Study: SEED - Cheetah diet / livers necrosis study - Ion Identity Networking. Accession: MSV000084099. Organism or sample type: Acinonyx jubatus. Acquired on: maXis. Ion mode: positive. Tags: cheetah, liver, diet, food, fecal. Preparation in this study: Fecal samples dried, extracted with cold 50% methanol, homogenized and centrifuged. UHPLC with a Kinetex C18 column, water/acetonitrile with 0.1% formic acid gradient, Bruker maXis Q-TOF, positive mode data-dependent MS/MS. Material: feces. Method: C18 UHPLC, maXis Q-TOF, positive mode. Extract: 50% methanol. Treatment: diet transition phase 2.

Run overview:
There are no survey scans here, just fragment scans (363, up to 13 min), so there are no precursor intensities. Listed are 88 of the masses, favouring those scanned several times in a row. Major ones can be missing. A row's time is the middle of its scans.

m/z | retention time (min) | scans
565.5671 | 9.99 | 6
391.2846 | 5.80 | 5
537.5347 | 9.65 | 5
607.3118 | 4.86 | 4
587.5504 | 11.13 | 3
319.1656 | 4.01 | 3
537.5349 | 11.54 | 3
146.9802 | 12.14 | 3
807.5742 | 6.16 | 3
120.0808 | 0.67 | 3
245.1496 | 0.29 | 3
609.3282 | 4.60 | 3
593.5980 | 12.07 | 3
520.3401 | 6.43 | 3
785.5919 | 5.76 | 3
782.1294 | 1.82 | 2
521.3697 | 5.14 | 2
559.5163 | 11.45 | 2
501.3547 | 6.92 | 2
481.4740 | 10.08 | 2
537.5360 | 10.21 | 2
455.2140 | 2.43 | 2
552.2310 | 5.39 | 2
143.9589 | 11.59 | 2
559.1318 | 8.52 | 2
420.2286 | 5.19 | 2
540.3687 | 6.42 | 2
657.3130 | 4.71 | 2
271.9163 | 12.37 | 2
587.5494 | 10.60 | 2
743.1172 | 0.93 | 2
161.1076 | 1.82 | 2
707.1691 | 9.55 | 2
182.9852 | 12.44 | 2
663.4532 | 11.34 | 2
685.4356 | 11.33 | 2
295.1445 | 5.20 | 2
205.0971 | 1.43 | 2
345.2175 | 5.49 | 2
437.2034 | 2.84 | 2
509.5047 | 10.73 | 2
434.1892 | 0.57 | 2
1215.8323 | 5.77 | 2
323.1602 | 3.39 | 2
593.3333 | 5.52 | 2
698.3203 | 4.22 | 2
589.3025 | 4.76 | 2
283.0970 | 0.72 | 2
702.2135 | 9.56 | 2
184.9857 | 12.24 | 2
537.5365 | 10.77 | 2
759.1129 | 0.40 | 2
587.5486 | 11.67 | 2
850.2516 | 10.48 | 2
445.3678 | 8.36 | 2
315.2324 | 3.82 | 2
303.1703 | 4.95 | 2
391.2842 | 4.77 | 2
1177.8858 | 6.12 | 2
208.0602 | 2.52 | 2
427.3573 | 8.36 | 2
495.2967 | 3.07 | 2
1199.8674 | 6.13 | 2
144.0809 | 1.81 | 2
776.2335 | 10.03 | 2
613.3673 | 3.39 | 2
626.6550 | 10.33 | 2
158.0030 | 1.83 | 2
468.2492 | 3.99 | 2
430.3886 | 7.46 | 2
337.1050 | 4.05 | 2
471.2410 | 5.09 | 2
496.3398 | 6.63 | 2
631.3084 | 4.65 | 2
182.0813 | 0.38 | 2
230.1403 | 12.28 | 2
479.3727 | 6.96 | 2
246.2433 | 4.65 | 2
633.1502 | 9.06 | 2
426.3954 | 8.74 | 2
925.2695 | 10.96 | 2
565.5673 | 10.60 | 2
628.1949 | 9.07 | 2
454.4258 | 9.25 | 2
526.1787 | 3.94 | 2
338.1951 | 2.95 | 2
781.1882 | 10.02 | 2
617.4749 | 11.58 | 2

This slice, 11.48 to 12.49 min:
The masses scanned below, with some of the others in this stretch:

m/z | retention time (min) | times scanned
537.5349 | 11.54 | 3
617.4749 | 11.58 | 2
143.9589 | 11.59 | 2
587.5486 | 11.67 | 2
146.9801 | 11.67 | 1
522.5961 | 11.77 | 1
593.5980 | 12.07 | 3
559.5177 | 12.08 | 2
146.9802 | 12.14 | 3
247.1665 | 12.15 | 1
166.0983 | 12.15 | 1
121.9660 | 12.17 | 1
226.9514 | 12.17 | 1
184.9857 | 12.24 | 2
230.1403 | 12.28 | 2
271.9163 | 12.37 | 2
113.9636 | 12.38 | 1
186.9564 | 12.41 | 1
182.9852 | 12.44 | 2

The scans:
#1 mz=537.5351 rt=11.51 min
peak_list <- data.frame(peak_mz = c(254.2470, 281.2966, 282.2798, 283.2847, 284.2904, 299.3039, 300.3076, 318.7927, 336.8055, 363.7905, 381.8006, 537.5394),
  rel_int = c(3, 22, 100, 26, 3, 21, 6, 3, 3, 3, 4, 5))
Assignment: [M+H]+ of C34H68N2O2; a weak lead is N-[2-(hexadecanoylamino)ethyl]hexadecanamide, CCCCCCCCCCCCCCCC(=O)NCCNC(=O)CCCCCCCCCCCCCCC or something close to it. A better scan would help confirm this. (p = 0.56).
Peaks:
  282.2798 C18H36NO+
  537.5394 precursor

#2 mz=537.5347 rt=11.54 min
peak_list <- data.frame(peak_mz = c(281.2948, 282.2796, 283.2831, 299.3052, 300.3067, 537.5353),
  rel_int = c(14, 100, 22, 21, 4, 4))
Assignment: [M+H]+ of C34H68N2O2; a weak lead is N-[2-(hexadecanoylamino)ethyl]hexadecanamide, CCCCCCCCCCCCCCCC(=O)NCCNC(=O)CCCCCCCCCCCCCCC or something close to it. (p = 0.68). Class: Fatty Acyls.
Peaks:
  281.2948 C18H37N2+
  282.2796 C18H36NO+
  299.3052 C18H39N2O+
  537.5353 precursor

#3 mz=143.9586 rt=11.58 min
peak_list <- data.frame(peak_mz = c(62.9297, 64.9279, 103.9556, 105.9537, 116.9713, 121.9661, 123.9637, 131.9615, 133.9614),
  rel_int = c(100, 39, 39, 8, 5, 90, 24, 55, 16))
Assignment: Reads as inorganic or metal-containing ion. (p = 0.80)

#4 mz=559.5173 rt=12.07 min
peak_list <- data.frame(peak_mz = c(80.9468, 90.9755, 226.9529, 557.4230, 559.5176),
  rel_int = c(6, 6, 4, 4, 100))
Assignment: Reads as inorganic or metal-containing ion. (p = 0.65)

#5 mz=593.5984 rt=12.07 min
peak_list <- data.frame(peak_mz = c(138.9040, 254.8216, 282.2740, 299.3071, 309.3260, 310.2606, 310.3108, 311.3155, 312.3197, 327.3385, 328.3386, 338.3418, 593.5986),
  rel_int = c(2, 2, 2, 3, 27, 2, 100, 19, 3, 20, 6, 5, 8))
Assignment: Likely CCCCCCCCCCCCCCCCCC(=O)NCCNC(=O)CCCCCCCCCCCCCCCCC or a close isomer (C38H76N2O2, [M+H]+). (p = 0.75). Class: Fatty Acyls.
Peaks:
  309.3260 C20H41N2+
  310.3108 C20H40NO+
  327.3385 C20H43N2O+
  338.3418 C22H44NO+
  593.5986 precursor

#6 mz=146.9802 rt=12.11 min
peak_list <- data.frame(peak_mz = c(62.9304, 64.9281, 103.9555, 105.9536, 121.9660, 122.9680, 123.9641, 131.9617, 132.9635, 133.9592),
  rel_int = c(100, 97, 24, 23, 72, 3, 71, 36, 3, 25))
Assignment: Reads as inorganic or metal-containing ion. (p = 0.80)

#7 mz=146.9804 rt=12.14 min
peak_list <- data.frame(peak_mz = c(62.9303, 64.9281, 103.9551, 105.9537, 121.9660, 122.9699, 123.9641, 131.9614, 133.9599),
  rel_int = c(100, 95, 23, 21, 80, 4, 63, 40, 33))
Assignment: Reads as inorganic or metal-containing ion. (p = 0.80)

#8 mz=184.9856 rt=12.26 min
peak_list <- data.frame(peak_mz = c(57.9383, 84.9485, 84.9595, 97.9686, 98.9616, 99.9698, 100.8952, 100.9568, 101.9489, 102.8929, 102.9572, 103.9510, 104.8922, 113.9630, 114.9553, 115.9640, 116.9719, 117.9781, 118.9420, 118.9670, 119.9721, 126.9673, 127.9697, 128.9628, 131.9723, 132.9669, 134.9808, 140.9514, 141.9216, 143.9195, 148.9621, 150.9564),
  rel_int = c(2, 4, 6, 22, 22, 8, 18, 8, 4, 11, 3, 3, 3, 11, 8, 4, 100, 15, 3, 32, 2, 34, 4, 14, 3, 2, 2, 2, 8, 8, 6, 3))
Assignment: Reads as inorganic or metal-containing ion. (p = 0.80)

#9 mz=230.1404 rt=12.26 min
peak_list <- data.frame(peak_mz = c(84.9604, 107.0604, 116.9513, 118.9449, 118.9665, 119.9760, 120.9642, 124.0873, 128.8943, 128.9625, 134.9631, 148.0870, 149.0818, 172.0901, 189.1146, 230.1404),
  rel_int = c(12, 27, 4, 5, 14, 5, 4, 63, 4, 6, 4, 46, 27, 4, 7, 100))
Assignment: Ion formula probably C12H16N5+. A better scan would help confirm this. (p = 0.88).
Peaks:
  107.0604 C6H7N2+ loss of C6H9N3
  124.0873 C6H10N3+ loss of C6H6N2
  148.0870 C8H10N3+ loss of C4H6N2
  149.0818 C7H9N4+ loss of C5H7N
  230.1404 precursor

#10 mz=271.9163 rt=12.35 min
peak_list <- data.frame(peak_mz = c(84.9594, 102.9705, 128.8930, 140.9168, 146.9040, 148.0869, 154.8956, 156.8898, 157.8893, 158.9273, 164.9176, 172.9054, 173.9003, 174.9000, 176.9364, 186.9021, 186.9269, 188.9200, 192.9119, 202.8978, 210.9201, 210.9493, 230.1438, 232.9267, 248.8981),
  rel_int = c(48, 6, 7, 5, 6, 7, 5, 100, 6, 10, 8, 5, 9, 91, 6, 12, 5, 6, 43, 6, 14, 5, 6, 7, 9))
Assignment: Reads as inorganic or metal-containing ion. (p = 0.80)

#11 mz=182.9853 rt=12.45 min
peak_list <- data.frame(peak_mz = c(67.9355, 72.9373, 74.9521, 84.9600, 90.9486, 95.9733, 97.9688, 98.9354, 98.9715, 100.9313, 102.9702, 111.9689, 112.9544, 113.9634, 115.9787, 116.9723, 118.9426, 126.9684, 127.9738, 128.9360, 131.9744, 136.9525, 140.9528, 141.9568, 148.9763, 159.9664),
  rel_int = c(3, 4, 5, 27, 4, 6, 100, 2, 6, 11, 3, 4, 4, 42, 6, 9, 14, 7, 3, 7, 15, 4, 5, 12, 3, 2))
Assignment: Reads as inorganic or metal-containing ion. (p = 0.80)

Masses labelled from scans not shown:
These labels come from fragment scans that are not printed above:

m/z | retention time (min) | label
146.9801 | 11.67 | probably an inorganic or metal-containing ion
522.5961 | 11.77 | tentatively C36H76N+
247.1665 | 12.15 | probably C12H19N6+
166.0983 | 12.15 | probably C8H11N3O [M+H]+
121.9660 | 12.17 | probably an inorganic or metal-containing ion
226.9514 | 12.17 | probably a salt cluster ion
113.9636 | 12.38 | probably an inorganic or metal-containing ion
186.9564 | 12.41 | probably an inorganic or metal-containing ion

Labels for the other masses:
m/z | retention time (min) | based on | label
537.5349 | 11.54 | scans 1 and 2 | tentatively N-[2-(hexadecanoylamino)ethyl]hexadecanamide or an isomer, C34H68N2O2 [M+H]+, usually a lab contaminant
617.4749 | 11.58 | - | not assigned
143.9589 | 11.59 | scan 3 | probably an inorganic or metal-containing ion
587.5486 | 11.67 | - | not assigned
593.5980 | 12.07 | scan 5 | likely CCCCCCCCCCCCCCCCCC(=O)NCCNC(=O)CCCCCCCCCCCCCCCCC or an isomer, C38H76N2O2 [M+H]+, usually a lab contaminant
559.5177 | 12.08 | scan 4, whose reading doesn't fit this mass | not assigned
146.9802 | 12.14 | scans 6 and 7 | probably an inorganic or metal-containing ion
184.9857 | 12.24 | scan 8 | probably an inorganic or metal-containing ion
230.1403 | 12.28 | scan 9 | tentatively C12H16N5+
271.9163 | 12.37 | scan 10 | probably an inorganic or metal-containing ion
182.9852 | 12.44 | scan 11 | probably an inorganic or metal-containing ion